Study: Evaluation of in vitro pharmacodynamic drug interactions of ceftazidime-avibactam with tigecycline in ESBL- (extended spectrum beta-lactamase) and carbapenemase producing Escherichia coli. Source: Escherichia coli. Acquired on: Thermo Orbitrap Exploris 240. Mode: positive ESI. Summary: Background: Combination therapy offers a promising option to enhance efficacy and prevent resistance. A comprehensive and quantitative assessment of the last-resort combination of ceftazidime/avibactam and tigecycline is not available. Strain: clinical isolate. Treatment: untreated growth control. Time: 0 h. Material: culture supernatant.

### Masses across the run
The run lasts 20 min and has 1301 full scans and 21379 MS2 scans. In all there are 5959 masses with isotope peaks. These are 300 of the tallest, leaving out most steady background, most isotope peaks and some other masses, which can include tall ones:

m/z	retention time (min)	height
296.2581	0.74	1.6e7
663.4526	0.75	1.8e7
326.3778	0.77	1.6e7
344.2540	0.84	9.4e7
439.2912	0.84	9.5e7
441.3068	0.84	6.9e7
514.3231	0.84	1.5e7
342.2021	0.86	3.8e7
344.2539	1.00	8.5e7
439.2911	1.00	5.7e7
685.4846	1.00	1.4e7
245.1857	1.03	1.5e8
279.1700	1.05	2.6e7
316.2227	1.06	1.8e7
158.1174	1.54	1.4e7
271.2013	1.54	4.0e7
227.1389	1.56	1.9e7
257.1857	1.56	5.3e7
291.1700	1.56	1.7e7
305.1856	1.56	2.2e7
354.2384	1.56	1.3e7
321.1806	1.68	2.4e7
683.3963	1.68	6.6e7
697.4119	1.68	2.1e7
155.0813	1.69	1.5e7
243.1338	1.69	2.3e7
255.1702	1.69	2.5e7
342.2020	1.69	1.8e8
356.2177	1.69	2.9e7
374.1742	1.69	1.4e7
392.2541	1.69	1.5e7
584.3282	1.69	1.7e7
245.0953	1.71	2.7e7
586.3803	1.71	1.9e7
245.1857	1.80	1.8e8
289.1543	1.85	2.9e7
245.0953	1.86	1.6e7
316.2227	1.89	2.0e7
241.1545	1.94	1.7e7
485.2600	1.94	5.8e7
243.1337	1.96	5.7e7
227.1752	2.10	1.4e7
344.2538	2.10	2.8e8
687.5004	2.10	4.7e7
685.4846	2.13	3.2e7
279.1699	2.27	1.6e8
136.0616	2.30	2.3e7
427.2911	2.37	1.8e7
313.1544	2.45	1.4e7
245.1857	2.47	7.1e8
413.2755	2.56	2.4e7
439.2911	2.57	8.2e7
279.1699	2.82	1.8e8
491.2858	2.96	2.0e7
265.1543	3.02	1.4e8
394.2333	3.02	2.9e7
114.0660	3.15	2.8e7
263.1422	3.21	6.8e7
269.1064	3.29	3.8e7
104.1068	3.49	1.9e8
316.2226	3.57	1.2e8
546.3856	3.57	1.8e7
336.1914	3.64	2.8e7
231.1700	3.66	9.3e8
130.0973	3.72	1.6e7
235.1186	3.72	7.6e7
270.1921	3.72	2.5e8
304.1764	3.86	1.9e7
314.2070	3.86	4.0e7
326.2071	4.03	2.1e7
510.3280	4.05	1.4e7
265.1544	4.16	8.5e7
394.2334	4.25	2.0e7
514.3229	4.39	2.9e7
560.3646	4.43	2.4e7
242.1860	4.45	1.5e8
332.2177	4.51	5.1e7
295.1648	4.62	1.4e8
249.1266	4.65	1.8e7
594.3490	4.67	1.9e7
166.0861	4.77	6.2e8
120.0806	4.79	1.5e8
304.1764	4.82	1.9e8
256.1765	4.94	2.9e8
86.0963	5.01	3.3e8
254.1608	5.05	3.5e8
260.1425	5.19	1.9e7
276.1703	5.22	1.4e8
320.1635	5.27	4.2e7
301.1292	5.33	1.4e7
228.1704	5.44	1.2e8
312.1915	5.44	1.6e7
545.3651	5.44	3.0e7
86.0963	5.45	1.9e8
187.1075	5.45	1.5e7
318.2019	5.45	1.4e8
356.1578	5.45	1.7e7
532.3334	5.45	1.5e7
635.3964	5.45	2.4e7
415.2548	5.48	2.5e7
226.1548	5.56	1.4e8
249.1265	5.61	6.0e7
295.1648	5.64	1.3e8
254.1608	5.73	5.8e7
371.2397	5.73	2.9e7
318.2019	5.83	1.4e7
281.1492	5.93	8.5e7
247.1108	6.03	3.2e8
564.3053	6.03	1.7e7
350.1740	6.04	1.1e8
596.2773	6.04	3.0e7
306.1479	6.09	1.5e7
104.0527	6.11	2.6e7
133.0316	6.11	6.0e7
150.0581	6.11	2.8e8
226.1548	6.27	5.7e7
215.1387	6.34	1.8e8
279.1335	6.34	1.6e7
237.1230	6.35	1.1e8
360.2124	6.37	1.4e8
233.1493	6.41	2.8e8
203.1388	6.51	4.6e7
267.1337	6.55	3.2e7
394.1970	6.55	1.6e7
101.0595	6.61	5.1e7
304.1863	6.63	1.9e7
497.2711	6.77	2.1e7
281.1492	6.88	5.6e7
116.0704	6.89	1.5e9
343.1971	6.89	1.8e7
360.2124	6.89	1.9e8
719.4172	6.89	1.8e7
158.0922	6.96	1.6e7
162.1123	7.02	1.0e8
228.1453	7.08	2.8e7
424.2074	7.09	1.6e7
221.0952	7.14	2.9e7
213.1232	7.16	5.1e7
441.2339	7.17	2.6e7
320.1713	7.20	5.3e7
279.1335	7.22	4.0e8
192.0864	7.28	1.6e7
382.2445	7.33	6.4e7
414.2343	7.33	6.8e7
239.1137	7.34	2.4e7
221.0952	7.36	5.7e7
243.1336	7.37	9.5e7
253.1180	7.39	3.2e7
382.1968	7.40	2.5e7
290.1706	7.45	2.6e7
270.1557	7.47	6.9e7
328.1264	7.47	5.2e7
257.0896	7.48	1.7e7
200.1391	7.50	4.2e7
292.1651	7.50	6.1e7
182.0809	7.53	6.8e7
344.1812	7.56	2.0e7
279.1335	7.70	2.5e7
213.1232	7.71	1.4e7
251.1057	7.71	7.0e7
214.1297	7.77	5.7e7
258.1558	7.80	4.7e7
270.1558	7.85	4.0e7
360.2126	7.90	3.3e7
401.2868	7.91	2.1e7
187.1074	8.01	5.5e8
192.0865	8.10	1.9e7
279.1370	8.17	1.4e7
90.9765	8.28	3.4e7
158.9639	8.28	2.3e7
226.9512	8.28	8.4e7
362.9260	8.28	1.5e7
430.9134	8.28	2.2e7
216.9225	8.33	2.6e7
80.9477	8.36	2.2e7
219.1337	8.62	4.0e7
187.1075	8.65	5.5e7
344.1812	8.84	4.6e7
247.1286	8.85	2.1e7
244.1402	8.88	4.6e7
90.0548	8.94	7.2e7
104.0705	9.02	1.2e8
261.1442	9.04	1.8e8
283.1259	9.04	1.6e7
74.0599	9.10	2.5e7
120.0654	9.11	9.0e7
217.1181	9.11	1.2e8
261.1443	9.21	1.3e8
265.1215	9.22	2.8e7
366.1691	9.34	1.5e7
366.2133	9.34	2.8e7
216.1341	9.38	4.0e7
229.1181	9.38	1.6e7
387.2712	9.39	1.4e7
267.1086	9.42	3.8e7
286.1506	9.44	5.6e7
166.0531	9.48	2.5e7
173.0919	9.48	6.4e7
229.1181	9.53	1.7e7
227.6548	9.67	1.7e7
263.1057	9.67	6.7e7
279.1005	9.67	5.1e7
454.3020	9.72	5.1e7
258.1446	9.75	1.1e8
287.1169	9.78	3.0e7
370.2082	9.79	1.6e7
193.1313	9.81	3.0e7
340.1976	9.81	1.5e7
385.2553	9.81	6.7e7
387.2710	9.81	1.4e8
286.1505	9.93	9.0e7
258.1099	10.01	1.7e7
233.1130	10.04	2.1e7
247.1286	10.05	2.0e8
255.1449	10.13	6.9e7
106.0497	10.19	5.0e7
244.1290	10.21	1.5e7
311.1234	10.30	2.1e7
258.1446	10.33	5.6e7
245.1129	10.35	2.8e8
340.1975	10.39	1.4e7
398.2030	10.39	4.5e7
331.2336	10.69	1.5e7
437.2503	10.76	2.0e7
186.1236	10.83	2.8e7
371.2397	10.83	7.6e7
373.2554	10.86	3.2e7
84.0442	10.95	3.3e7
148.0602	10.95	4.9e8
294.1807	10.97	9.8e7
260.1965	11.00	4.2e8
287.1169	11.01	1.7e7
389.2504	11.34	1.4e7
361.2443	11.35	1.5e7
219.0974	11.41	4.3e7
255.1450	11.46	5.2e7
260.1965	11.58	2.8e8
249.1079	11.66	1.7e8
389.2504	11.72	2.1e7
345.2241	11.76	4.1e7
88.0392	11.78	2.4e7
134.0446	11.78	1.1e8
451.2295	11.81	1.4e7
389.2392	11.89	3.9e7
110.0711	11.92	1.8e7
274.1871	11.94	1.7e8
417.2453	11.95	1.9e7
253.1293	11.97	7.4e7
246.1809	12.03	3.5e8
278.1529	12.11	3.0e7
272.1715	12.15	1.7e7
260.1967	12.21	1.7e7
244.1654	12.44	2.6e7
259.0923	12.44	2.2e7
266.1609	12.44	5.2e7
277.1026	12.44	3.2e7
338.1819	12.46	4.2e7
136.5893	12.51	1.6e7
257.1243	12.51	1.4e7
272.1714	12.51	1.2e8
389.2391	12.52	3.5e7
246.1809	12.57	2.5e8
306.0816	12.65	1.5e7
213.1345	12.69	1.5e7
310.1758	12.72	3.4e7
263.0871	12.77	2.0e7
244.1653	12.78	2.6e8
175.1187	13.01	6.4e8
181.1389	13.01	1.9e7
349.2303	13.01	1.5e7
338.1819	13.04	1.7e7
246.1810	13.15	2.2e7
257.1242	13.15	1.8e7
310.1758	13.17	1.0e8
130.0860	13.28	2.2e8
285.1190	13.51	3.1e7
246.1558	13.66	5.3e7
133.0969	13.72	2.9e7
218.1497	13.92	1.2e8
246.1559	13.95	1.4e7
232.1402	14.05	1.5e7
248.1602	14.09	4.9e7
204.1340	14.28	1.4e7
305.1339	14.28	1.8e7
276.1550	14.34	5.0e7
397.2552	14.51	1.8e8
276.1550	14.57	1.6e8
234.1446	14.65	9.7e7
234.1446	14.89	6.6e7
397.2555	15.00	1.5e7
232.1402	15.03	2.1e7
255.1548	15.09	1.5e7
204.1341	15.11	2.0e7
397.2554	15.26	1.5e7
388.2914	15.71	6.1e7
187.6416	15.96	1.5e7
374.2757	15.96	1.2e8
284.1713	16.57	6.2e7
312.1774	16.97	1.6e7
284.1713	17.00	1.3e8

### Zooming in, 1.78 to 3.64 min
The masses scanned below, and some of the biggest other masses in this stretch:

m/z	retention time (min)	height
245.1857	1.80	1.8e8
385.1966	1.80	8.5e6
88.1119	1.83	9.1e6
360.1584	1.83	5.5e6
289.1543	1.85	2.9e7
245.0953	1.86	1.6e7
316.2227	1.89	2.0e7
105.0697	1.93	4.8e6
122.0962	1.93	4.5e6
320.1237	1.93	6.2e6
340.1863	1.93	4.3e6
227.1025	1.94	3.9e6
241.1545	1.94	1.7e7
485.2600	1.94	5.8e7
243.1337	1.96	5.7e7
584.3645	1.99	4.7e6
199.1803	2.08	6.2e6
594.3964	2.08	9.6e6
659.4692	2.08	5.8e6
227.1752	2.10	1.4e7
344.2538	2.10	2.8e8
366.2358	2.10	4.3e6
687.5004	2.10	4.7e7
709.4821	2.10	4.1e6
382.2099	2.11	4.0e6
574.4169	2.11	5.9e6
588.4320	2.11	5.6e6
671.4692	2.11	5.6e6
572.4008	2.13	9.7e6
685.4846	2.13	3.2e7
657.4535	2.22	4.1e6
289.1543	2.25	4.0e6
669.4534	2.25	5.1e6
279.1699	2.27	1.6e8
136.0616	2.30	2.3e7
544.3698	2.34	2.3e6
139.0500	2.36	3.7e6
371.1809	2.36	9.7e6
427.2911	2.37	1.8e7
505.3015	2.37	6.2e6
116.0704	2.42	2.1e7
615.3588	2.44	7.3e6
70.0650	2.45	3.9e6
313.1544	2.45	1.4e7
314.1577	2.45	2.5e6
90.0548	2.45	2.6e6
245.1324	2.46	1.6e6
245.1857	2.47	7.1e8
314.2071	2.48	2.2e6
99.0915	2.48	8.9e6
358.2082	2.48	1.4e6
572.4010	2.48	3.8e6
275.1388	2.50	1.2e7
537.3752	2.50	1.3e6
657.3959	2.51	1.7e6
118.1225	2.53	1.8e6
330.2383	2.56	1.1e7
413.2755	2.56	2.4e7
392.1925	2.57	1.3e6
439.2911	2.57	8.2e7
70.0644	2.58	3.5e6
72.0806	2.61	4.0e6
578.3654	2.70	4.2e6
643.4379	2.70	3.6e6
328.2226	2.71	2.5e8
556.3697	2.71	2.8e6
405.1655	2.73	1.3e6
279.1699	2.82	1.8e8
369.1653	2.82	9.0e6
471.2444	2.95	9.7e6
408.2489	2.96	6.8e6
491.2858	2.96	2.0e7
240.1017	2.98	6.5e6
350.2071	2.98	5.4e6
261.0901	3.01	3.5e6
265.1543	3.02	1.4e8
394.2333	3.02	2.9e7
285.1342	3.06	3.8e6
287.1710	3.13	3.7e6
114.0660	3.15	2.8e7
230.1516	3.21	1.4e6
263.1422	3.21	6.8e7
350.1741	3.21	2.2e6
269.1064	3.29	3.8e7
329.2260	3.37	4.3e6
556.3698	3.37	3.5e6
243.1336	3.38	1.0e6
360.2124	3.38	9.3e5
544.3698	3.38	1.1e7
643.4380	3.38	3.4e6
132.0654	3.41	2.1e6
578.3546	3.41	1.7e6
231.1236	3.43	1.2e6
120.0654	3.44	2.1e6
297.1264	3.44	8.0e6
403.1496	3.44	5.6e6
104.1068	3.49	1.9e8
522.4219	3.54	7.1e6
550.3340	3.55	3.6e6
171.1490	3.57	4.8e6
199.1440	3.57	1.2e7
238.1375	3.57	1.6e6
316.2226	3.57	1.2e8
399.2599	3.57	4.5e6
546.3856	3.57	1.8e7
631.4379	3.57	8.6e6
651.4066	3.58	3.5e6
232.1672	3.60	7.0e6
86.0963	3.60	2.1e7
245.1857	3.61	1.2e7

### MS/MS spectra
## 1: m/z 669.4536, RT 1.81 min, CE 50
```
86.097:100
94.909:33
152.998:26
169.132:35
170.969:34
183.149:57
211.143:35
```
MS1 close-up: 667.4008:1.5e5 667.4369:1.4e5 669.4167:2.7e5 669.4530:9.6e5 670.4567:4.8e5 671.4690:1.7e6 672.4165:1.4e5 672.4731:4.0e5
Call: Tentative composition C33H61N6O8+. A better scan would help confirm this. (p = 0.71).
Assigned peaks: 86.097 C5H12N+ | 169.132 C9H17N2O+ | 183.149 C10H19N2O+ | 211.143 C11H19N2O2+

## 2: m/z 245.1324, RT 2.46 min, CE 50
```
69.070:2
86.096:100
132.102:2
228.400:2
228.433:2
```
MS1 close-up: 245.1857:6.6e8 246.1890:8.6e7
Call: Tentative composition C11H21N2O2S+. This ion alone may not settle the call. (p = 0.57) The spectrum may be mixed.
Assigned peaks: 86.096 C5H12N+

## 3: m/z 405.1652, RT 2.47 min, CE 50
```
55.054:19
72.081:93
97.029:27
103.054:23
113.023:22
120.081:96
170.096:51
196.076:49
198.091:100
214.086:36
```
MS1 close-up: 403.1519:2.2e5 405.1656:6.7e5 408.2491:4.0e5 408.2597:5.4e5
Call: Ion C20H25N2O7+, likely [M+H]+ of C20H24N2O7; structure open. (p = 0.74). Class: Carboxylic acids and derivatives.
Assigned peaks: 55.054 C4H7+ | 72.081 C4H10N+ | 97.029 C5H5O2+ | 103.054 C8H7+ | 113.023 C5H5O3+ | 120.081 C8H10N+ | 170.096 C12H12N+ | 196.076 C13H10NO+ | 198.091 C13H12NO+ | 214.086 C13H12NO2+

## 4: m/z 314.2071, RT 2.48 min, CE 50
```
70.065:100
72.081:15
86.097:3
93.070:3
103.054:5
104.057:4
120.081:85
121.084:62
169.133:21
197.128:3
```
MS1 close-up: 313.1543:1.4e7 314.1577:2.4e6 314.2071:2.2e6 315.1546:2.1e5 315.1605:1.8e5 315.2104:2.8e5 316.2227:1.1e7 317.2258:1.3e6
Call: Tentatively Pro-Val-Val, CC(C)C(NC(=O)C(NC(=O)C1CCCN1)C(C)C)C(=O)O or a related isomer (C15H27N3O4, [M+H]+). (p = 0.64) The spectrum may be mixed.
Assigned peaks: 70.065 C4H8N+ | 72.081 C4H10N+ | 103.054 C8H7+ | 120.081 C8H10N+ | 169.133 C9H17N2O+

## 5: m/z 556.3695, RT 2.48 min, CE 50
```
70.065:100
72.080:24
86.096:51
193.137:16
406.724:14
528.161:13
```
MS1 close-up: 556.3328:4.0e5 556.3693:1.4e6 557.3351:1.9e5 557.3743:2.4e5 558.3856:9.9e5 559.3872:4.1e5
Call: Tentative composition C27H50N5O7+. (p = 0.57).
Assigned peaks: 70.065 C4H8N+ | 72.080 C4H10N+ | 86.096 C5H12N+

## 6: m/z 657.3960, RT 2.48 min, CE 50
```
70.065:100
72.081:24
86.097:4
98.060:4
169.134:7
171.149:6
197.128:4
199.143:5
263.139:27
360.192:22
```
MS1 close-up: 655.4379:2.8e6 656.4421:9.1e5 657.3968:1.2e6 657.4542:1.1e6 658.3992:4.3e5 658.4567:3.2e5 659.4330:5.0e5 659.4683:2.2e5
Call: Tentatively CC(C)C(N)C(=O)NC(C(=O)NC(C(=O)N1CCCC1C(=O)N1CCCC1C(=O)NC(Cc1ccccc1)C(=O)O)C(C)C)C(C)C or a related isomer (C34H52N6O7, [M+H]+). (p = 0.67).
Assigned peaks: 70.065 C4H8N+ | 72.081 C4H10N+ | 169.134 C9H17N2O+ | 171.149 C9H19N2O+ | 197.128 C10H17N2O2+ | 199.143 C10H19N2O2+ | 263.139 C14H19N2O3+ | 360.192 C19H26N3O4+

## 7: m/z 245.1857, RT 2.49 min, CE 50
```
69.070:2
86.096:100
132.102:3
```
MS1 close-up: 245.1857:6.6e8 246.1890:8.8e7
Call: Ion C12H25N2O3+, likely [M+H]+ of C12H24N2O3; structure open. (p = 1.00).
Structure candidates for C12H24N2O3 [M+H]+, most likely first: Isoleucylisoleucine, CCC(C)C(N)C(=O)NC(C(=O)O)C(C)CC: 0.06 | Leucylleucine, CC(C)CC(N)C(=O)NC(CC(C)C)C(=O)O: 0.05 | H-Leu-Ile-OH, CCC(C)C(NC(=O)C(N)CC(C)C)C(=O)O: 0.05 | H-Ile-Leu-OH, CCC(C)C(N)C(=O)NC(CC(C)C)C(=O)O: 0.04 | not listed: 0.80
Assigned peaks: 86.096 C5H12N+

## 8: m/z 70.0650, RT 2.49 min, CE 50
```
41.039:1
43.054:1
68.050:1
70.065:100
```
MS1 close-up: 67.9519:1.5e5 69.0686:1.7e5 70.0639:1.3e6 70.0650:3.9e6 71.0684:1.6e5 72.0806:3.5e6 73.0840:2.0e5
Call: Composition C4H8N+; not identified further. (p = 0.99).
Assigned peaks: 41.039 C3H5+ loss of CH3N | 43.054 C3H7+ loss of HCN | 70.065 precursor

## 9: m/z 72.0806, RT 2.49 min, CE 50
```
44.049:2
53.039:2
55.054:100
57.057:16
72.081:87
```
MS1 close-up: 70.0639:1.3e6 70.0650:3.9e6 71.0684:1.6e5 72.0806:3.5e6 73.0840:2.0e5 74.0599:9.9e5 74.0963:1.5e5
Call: Composition C4H10N+; not identified further. May be an in-source fragment. (p = 1.00).
Assigned peaks: 55.054 C4H7+ loss of NH3 | 72.081 precursor

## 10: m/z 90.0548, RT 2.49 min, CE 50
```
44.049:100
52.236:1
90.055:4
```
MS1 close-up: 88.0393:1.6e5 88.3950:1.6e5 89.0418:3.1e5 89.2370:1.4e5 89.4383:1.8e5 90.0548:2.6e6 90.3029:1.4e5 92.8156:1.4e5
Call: Ion C3H8NO2+, likely [M+H]+ of C3H7NO2; structure open. A better scan would help confirm this. (p = 0.78).
Structure candidates for C3H7NO2 [M+H]+, most likely first: Alanine, CC(N)C(=O)O: 0.31 | beta-Alanine, NCCC(=O)O: 0.03 | Sarcosine, CNCC(=O)O: 0.03 | not listed: 0.63
Assigned peaks: 44.049 C2H6N+ loss of CH2O2 | 90.055 precursor

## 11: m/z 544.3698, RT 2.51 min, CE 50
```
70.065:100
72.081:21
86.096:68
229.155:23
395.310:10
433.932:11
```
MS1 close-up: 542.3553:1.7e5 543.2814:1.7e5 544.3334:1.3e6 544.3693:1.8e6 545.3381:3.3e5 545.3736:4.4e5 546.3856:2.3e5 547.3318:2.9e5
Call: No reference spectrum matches. No confident formula. Low-mass fragments fit 86.096 C5H12N+, 72.081 C4H10N+, 70.065 C4H8N+. Often a marker: 86.096 (leucine or isoleucine immonium), 70.065 (proline immonium); isomers are possible.

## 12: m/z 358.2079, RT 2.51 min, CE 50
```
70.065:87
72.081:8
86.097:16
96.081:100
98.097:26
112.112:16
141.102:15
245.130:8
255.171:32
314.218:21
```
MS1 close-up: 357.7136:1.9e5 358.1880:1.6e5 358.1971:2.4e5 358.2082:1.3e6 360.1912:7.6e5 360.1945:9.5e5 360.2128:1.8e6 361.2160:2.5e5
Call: Tentative composition C15H28N5O5+. The call may need more than this one scan. (p = 0.73).
Assigned peaks: 70.065 C4H8N+ | 72.081 C4H10N+ | 86.097 C5H12N+ | 96.081 C6H10N+ | 98.097 C6H12N+ | 112.112 C7H14N+ | 141.102 C7H13N2O+ | 255.171 C13H23N2O3+ | 314.218 C14H28N5O3+ loss of CO2

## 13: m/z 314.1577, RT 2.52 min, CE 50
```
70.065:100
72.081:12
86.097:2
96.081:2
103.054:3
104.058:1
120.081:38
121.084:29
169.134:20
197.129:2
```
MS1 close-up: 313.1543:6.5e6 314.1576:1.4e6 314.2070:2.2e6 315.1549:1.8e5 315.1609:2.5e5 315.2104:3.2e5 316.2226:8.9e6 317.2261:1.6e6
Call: Tentatively Phe-Phe, NC(Cc1ccccc1)C(=O)NC(Cc1ccccc1)C(=O)O or a related isomer (C18H20N2O3, [M+H]+). The selected precursor is its M+1 isotope peak. (p = 0.52) The spectrum may be mixed.

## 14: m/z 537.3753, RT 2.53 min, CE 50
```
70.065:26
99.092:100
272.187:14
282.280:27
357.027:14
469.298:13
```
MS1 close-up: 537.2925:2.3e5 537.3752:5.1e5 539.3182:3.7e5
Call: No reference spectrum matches. No confident formula. Low-mass fragments fit 99.092 C5H11N2+, 70.065 C4H8N+. Often a marker: 70.065 (proline immonium); isomers are possible.

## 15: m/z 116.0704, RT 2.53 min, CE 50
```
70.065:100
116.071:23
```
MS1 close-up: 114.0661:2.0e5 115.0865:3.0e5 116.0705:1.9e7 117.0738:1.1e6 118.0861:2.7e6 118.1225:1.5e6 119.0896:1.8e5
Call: Ion C5H10NO2+, likely [M+H]+ of C5H9NO2; structure open. A better scan would help confirm this. (p = 0.78).
Structure candidates for C5H9NO2 [M+H]+, most likely first: Proline, O=C(O)C1CCCN1: 0.33 | not listed: 0.67
Assigned peaks: 70.065 C4H8N+ loss of CH2O2 | 116.071 precursor

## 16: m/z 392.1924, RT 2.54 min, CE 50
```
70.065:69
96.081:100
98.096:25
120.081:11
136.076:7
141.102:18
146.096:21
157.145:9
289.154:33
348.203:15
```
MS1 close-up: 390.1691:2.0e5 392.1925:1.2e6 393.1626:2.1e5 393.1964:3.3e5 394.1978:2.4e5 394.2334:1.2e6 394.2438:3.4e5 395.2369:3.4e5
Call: Tentative composition C18H26N5O5+. (p = 0.53).
Assigned peaks: 70.065 C4H8N+ | 96.081 C6H10N+ | 98.096 C6H12N+ | 120.081 C8H10N+ | 136.076 C8H10NO+ | 141.102 C7H13N2O+ | 146.096 C10H12N+ | 157.145 C7H17N4+ | 289.154 C16H21N2O3+ | 348.203 C17H26N5O3+ loss of CO2

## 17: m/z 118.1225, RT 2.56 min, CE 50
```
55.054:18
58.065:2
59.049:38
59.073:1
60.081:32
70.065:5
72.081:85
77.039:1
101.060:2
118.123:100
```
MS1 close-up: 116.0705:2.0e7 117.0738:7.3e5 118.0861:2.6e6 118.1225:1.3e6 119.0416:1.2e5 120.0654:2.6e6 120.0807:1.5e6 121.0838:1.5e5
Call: Ion C6H16NO+, likely [M]+ of C6H16NO; structure open. (p = 0.84) Class: Organonitrogen compounds. The spectrum may be mixed.
Structure candidates for C6H16NO [M]+, most likely first: 2-methylcholine, CC(O)C[N+](C)(C)C: 0.44 | 3-hydroxypropyl(trimethyl)azanium, C[N+](C)(C)CCCO: 0.26 | not listed: 0.30
Assigned peaks: 55.054 C4H7+ | 59.049 C3H7O+ loss of C3H9N | 60.081 C3H10N+ loss of C3H6O | 70.065 C4H8N+ | 72.081 C4H10N+ loss of C2H6O | 118.123 precursor

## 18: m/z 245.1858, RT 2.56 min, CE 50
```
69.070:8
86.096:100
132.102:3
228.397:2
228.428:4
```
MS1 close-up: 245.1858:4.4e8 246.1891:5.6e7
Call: Ion C12H25N2O3+, likely [M+H]+ of C12H24N2O3; structure open. (p = 1.00). Class: Carboxylic acids and derivatives.
Structure candidates for C12H24N2O3 [M+H]+, most likely first: Isoleucylisoleucine, CCC(C)C(N)C(=O)NC(C(=O)O)C(C)CC: 0.06 | Leucylleucine, CC(C)CC(N)C(=O)NC(CC(C)C)C(=O)O: 0.05 | H-Leu-Ile-OH, CCC(C)C(NC(=O)C(N)CC(C)C)C(=O)O: 0.05 | H-Ile-Leu-OH, CCC(C)C(N)C(=O)NC(CC(C)C)C(=O)O: 0.04 | not listed: 0.80
Assigned peaks: 69.070 C5H9+ | 86.096 C5H12N+

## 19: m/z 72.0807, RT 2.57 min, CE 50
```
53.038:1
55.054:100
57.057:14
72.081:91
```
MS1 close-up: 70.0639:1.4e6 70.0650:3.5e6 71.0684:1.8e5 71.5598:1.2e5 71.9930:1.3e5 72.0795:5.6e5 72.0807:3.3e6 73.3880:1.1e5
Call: Composition C4H10N+; not identified further. May be an in-source fragment. (p = 1.00).
Assigned peaks: 55.054 C4H7+ loss of NH3 | 72.081 precursor

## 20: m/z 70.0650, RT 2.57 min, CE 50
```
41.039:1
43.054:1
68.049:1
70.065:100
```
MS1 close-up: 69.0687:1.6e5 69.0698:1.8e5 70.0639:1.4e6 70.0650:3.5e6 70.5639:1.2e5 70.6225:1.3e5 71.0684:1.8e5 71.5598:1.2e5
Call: Composition C4H8N+; not identified further. (p = 0.99).
Assigned peaks: 41.039 C3H5+ loss of CH3N | 43.054 C3H7+ loss of HCN | 70.065 precursor

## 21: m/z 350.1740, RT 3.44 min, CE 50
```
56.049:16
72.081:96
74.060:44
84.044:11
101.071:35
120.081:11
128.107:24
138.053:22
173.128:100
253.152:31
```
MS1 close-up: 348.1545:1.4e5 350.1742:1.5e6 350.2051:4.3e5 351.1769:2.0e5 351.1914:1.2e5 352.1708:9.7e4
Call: Tentatively Thr-Val-Met, CSCCC(NC(=O)C(NC(=O)C(N)C(C)O)C(C)C)C(=O)O or a related isomer (C14H27N3O5S, [M+H]+). (p = 0.66). Class: Carboxylic acids and derivatives.
Assigned peaks: 56.049 C3H6N+ | 72.081 C4H10N+ | 74.060 C3H8NO+ | 84.044 C4H6NO+ | 101.071 C4H9N2O+ | 120.081 C8H10N+ | 128.107 C7H14NO+ | 173.128 C8H17N2O2+

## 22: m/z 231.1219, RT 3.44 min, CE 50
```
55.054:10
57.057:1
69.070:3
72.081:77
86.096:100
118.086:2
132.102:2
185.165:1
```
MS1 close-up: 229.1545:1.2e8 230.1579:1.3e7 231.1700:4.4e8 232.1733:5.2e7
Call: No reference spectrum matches. No confident formula. Low-mass fragments fit 86.096 C5H12N+, 72.081 C4H10N+, 55.054 C4H7+. Often a marker: 86.096 (leucine or isoleucine immonium); isomers are possible. The spectrum may be mixed.

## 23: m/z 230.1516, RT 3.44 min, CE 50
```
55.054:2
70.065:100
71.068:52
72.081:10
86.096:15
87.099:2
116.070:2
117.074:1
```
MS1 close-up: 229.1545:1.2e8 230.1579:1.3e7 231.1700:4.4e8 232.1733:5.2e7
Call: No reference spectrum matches. No confident formula. Low-mass fragments fit 86.096 C5H12N+, 72.081 C4H10N+, 70.065 C4H8N+. Often a marker: 70.065 (proline immonium); isomers are possible. The spectrum may be mixed.

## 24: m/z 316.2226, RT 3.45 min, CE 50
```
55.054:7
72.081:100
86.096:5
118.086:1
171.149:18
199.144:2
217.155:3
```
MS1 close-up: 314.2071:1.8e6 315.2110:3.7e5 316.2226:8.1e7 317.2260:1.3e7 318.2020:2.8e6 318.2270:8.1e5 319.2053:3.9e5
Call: Likely CC(C)C(N)C(=O)NC(C(=O)NC(C(=O)O)C(C)C)C(C)C or a close isomer (C15H29N3O4, [M+H]+). (p = 0.77).
Assigned peaks: 55.054 C4H7+ | 72.081 C4H10N+ | 86.096 C5H12N+ | 171.149 C9H19N2O+

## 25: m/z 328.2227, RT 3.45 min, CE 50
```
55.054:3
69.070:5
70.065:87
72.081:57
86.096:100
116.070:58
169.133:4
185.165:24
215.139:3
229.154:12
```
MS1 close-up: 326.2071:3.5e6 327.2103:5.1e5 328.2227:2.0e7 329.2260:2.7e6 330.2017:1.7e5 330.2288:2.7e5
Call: Ion C16H30N3O4+, likely [M+H]+ of C16H29N3O4; structure open. (p = 0.98). Class: Carboxylic acids and derivatives.
Structure candidates for C16H29N3O4 [M+H]+, most likely first: Ile-Val-Pro, CCC(C)C(N)C(=O)NC(C(=O)N1CCCC1C(=O)O)C(C)C: 0.14 | Leu-Val-Pro, CC(C)CC(N)C(=O)NC(C(=O)N1CCCC1C(=O)O)C(C)C: 0.06 | Val-Ile-Pro, CCC(C)C(NC(=O)C(N)C(C)C)C(=O)N1CCCC1C(=O)O: 0.06 | not listed: 0.74
Assigned peaks: 69.070 C5H9+ | 70.065 C4H8N+ | 72.081 C4H10N+ | 86.096 C5H12N+ | 116.070 C5H10NO2+ | 185.165 C10H21N2O+ | 229.154 C11H21N2O3+ loss of C5H9NO

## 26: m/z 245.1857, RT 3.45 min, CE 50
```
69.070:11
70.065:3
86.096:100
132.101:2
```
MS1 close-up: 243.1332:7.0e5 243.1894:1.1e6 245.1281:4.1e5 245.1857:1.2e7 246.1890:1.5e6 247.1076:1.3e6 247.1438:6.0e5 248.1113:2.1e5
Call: Tentatively H-Leu-Ile-OH, CCC(C)C(NC(=O)C(N)CC(C)C)C(=O)O or a related isomer (C12H24N2O3, [M+H]+). (p = 0.58).
Assigned peaks: 69.070 C5H9+ | 86.096 C5H12N+

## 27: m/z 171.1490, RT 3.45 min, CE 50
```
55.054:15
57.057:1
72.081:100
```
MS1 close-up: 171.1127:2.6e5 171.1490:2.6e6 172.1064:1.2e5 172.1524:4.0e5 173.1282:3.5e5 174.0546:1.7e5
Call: Comes out with scan 24, whose fragments include this mass, so it may be a piece broken off in the ion source. From this scan alone: Ion C9H19N2O+, likely [M+H]+ of C9H18N2O; structure open. (p = 0.81).
Structure candidates for C9H18N2O [M+H]+, most likely first: CC(C)C(N)C(=O)N1CCCC1: 0.37 | not listed: 0.63
Assigned peaks: 55.054 C4H7+ | 72.081 C4H10N+ loss of C5H9NO

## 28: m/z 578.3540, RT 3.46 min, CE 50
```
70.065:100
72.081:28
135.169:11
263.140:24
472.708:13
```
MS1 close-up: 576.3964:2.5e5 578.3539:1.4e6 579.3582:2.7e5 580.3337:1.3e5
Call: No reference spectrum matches. No confident formula. Low-mass fragments fit 72.081 C4H10N+, 70.065 C4H8N+. Often a marker: 70.065 (proline immonium); isomers are possible.

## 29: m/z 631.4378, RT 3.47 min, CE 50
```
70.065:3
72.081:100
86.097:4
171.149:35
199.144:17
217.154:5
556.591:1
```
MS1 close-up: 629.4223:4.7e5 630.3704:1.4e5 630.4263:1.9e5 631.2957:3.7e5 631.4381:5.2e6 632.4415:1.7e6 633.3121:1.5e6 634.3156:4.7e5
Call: Elutes with scan 24, and together they fit one molecule, C15H29N3O4, as [M+H]+ there and [2M+H]+ here. So this ion is probably C30H59N6O8+.
Assigned peaks: 72.081 C4H10N+ | 171.149 C9H19N2O+ | 199.144 C10H19N2O2+ | 217.154 C10H21N2O3+

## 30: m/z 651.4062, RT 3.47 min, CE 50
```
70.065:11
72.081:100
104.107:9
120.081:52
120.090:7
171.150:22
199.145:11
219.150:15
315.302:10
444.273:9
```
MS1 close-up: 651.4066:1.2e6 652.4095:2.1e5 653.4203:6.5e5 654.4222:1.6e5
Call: Tentative composition C32H55N6O8+. This ion alone may not settle the call. (p = 0.71).
Assigned peaks: 70.065 C4H8N+ | 72.081 C4H10N+ | 104.107 C5H14NO+ | 120.081 C8H10N+ | 171.150 C9H19N2O+ | 199.145 C10H19N2O2+

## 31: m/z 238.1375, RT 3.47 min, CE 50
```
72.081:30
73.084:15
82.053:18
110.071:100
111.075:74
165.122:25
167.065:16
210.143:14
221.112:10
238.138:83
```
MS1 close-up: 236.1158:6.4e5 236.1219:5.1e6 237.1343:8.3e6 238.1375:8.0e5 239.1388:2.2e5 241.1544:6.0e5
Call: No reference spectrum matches. No confident formula. Precursor loses CO to 210.143. Low-mass fragments fit 110.071 C5H8N3+, 72.081 C4H10N+. Often a marker: 110.071 (histidine immonium); isomers are possible.

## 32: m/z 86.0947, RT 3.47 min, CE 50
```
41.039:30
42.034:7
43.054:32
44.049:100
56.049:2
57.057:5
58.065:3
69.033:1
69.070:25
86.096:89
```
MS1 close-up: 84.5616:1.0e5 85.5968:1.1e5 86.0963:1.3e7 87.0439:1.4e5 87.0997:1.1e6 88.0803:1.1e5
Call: Ion C5H12N+, likely [M+H]+ of C5H11N; structure open. (p = 0.83).
Structure candidates for C5H11N [M+H]+, most likely first: Piperidine, C1CCNCC1: 0.11 | not listed: 0.89
Assigned peaks: 41.039 C3H5+ loss of C2H7N | 42.034 C2H4N+ loss of C3H8 | 43.054 C3H7+ loss of C2H5N | 44.049 C2H6N+ loss of C3H6 | 69.070 C5H9+ loss of NH3 | 86.096 precursor

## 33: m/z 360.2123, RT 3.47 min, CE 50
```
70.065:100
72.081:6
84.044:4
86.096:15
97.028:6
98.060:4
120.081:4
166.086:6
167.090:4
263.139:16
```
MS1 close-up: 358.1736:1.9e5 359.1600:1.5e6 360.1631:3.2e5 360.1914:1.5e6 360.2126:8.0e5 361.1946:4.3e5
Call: Ion C16H30N3O6+, likely [M+H]+ of C16H29N3O6; structure open. (p = 0.90) The spectrum may be mixed.
Assigned peaks: 70.065 C4H8N+ | 72.081 C4H10N+ | 84.044 C4H6NO+ | 86.096 C5H12N+ | 97.028 C5H5O2+ | 98.060 C5H8NO+ | 120.081 C8H10N+ | 166.086 C9H12NO2+ | 263.139 C14H19N2O3+

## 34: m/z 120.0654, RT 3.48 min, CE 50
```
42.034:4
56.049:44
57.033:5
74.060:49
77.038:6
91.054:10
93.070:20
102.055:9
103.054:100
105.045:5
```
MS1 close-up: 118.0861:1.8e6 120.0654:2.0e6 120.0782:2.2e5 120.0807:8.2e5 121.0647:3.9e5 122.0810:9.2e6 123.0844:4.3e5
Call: Composition C4H10NO3+; not identified further.

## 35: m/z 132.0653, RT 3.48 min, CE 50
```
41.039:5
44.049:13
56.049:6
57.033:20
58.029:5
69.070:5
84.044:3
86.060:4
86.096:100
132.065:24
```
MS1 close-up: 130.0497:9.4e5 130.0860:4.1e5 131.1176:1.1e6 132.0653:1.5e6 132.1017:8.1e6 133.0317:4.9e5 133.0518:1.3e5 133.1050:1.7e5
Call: Composition C5H10NO3+; not identified further. Some main peaks are unassigned, so the spectrum may be mixed. The spectrum may be mixed.

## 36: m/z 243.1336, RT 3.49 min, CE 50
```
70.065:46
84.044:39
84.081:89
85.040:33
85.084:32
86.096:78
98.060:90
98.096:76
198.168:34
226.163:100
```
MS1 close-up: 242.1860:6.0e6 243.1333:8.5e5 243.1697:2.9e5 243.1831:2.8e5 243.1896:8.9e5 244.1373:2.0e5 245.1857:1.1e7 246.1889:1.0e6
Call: Ion C11H19N2O4+, likely [M+H]+ of C11H18N2O4; structure open. (p = 0.75) Class: Carboxylic acids and derivatives. The spectrum may be mixed.
Assigned peaks: 70.065 C4H8N+ | 84.044 C4H6NO+ | 84.081 C5H10N+ | 85.040 C3H5N2O+ | 86.096 C5H12N+ | 98.060 C5H8NO+ | 98.096 C6H12N+

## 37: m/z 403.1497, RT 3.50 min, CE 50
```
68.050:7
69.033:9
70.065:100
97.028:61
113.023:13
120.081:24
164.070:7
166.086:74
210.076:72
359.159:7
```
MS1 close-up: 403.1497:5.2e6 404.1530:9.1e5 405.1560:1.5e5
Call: Tentative composition C20H23N2O7+. (p = 0.74).
Assigned peaks: 68.050 C4H6N+ | 69.033 C4H5O+ | 70.065 C4H8N+ | 97.028 C5H5O2+ | 113.023 C5H5O3+ | 120.081 C8H10N+ | 164.070 C9H10NO2+ | 166.086 C9H12NO2+ | 210.076 C10H12NO4+ | 359.159 C19H23N2O5+ loss of CO2

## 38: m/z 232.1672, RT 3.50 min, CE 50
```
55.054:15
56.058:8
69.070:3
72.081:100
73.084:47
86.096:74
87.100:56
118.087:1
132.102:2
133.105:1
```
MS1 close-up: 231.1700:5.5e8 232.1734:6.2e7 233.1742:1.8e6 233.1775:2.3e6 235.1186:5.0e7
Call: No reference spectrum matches. No confident formula. Low-mass fragments fit 86.096 C5H12N+, 72.081 C4H10N+, 55.054 C4H7+. Often a marker: 86.096 (leucine or isoleucine immonium); isomers are possible. The spectrum may be mixed.

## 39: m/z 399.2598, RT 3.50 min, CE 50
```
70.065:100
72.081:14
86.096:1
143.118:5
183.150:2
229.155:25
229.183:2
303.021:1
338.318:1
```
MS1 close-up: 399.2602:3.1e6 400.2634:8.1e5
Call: Tentatively CCC(C)C(NC(=O)C1CCCN1C(=O)C(NC(=O)C(C)N)C(C)C)C(=O)O or a related isomer (C19H34N4O5, [M+H]+). (p = 0.52).
Structure candidates for C19H34N4O5 [M+H]+, most likely first: CCC(C)C(NC(=O)C1CCCN1C(=O)C(NC(=O)C(C)N)C(C)C)C(=O)O: 0.30 | CC(C)CC(NC(=O)C1CCCN1C(=O)C(NC(=O)C(C)N)C(C)C)C(=O)O (in silico): 0.03 | not listed: 0.67
Assigned peaks: 70.065 C4H8N+ | 72.081 C4H10N+ | 143.118 C7H15N2O+ | 229.155 C11H21N2O3+

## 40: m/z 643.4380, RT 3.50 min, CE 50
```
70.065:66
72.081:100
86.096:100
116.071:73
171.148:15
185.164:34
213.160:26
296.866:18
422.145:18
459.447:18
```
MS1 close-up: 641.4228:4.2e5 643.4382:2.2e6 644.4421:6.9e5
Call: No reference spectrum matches. No confident formula. Low-mass fragments fit 116.071 C5H10NO2+, 86.096 C5H12N+, 72.081 C4H10N+, 70.065 C4H8N+. Often a marker: 86.096 (leucine or isoleucine immonium), 70.065 (proline immonium); isomers are possible.

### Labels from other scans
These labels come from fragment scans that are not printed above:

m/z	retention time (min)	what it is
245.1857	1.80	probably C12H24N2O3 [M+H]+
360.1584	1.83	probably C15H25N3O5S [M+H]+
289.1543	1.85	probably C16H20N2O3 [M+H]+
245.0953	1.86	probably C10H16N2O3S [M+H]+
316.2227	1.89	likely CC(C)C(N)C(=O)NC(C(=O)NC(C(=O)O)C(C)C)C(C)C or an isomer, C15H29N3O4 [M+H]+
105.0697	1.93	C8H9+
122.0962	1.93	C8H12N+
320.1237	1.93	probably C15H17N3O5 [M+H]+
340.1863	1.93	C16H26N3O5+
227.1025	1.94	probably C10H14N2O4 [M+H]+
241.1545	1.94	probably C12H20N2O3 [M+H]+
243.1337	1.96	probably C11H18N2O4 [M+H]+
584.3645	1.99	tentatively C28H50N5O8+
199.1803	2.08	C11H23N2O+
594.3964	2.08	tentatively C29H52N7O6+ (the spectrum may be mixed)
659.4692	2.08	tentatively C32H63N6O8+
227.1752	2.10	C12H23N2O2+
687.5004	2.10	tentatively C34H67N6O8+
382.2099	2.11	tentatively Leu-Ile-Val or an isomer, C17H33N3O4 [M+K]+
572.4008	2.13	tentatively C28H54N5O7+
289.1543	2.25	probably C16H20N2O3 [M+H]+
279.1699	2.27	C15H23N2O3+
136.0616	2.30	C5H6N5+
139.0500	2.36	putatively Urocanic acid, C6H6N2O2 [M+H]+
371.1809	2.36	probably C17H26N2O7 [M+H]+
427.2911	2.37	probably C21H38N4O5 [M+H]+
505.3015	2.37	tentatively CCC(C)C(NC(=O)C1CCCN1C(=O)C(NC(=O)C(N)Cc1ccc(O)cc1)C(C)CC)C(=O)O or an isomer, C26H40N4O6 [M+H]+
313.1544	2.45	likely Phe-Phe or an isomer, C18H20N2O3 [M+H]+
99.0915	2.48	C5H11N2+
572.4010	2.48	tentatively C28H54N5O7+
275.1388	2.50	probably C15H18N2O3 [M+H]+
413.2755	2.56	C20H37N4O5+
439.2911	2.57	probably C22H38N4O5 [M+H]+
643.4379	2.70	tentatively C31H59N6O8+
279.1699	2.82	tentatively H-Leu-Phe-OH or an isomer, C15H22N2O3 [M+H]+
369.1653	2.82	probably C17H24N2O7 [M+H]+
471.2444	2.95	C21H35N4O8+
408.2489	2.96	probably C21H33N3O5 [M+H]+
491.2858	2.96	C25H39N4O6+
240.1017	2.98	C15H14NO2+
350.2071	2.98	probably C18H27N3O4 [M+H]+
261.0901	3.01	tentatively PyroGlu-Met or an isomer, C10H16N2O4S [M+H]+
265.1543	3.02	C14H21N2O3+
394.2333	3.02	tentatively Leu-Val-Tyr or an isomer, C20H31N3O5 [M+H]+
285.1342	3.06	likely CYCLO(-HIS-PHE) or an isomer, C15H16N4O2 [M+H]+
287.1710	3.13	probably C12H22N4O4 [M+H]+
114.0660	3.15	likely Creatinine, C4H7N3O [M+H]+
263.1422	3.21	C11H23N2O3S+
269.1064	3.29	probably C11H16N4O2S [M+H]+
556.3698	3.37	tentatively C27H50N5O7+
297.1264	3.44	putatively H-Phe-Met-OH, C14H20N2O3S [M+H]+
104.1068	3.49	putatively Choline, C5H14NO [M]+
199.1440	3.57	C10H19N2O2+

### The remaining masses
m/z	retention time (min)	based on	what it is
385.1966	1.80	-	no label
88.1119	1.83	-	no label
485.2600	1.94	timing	probably [2M+H]+ of the molecule that gives 243.1337 (C11H18N2O4)
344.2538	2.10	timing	probably [M+H]+ of the molecule that gives 382.2099 (tentatively Leu-Ile-Val or an isomer)
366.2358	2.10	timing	probably [M+Na]+ of the molecule that gives 382.2099 (tentatively Leu-Ile-Val or an isomer)
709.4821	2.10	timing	probably [2M+Na]+ of the molecule that gives 382.2099 (tentatively Leu-Ile-Val or an isomer)
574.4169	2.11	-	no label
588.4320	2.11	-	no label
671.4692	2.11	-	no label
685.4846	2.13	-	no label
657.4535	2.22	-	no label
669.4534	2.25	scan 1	tentatively C33H61N6O8+
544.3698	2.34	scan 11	no label
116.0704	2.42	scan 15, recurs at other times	probably C5H9NO2 [M+H]+ (perhaps background, or a peak's tail)
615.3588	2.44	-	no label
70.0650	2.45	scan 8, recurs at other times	C4H8N+ (perhaps background, or a peak's tail)
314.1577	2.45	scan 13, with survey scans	probably an isotope peak of 313.1544
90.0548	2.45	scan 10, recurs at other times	probably C3H7NO2 [M+H]+ (perhaps background, or a peak's tail)
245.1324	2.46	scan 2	tentatively C11H21N2O2S+ (the spectrum may be mixed)
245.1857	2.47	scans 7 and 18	probably C12H24N2O3 [M+H]+
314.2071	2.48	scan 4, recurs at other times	tentatively Pro-Val-Val or an isomer, C15H27N3O4 [M+H]+ (the spectrum may be mixed) (perhaps background, or a peak's tail)
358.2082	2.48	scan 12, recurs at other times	tentatively C15H28N5O5+ (perhaps background, or a peak's tail)
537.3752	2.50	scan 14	no label
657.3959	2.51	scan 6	tentatively CC(C)C(N)C(=O)NC(C(=O)NC(C(=O)N1CCCC1C(=O)N1CCCC1C(=O)NC(Cc1ccccc1)C(=O)O)C(C)C)C(C)C or an isomer, C34H52N6O7 [M+H]+
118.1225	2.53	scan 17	probably C6H16NO [M]+ (the spectrum may be mixed)
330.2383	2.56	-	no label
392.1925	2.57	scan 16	tentatively C18H26N5O5+
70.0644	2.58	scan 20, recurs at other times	C4H8N+ (perhaps background, or a peak's tail)
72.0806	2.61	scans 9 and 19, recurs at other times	C4H10N+ (perhaps background, or a peak's tail)
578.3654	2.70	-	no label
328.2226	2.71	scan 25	probably C16H29N3O4 [M+H]+
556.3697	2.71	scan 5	tentatively C27H50N5O7+
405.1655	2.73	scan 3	probably C20H24N2O7 [M+H]+
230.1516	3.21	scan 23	no label
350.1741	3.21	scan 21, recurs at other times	tentatively Thr-Val-Met or an isomer, C14H27N3O5S [M+H]+ (perhaps background, or a peak's tail)
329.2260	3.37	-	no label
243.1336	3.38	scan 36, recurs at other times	probably C11H18N2O4 [M+H]+ (the spectrum may be mixed) (perhaps background, or a peak's tail)
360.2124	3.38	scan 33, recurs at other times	probably C16H29N3O6 [M+H]+ (the spectrum may be mixed) (perhaps background, or a peak's tail)
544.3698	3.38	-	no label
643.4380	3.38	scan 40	no label
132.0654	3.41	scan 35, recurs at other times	probably C5H10NO3+ (the spectrum may be mixed) (perhaps background, or a peak's tail)
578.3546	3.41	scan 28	no label
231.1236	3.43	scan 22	no label
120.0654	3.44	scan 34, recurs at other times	probably C4H10NO3+ (perhaps background, or a peak's tail)
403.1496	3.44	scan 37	tentatively C20H23N2O7+
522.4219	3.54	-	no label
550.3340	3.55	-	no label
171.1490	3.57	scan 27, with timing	C9H19N2O+, probably an in-source fragment of the molecule that gives 316.2226 (likely CC(C)C(N)C(=O)NC(C(=O)NC(C(=O)O)C(C)C)C(C)C or an isomer)
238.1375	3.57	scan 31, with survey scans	probably an isotope peak of 237.1343
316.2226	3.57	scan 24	likely CC(C)C(N)C(=O)NC(C(=O)NC(C(=O)O)C(C)C)C(C)C or an isomer, C15H29N3O4 [M+H]+
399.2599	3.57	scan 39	tentatively CCC(C)C(NC(=O)C1CCCN1C(=O)C(NC(=O)C(C)N)C(C)C)C(=O)O or an isomer, C19H34N4O5 [M+H]+
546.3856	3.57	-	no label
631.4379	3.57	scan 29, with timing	probably [2M+H]+ of the molecule that gives 316.2226 (likely CC(C)C(N)C(=O)NC(C(=O)NC(C(=O)O)C(C)C)C(C)C or an isomer)
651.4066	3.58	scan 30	tentatively C32H55N6O8+
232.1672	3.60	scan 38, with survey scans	probably an isotope peak of 231.1700
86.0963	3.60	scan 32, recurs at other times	probably C5H11N [M+H]+ (perhaps background, or a peak's tail)
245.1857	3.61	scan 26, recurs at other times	tentatively H-Leu-Ile-OH or an isomer, C12H24N2O3 [M+H]+ (perhaps background, or a peak's tail)

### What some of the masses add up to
- At 1.96 min, 2 masses probably come from one molecule, C11H18N2O4: 243.1337 [M+H]+ and 485.2600 [2M+H]+.
- At 2.11 min, 4 masses probably come from one molecule, tentatively Leu-Ile-Val or an isomer (C17H33N3O4): 382.2099 [M+K]+, 344.2538 [M+H]+, 366.2358 [M+Na]+ and 709.4821 [2M+Na]+.
- At 3.57 min, 3 masses probably come from one molecule, likely CC(C)C(N)C(=O)NC(C(=O)NC(C(=O)O)C(C)C)C(C)C or an isomer (C15H29N3O4): 316.2226 [M+H]+, 631.4379 [2M+H]+ and 171.1490 fragment.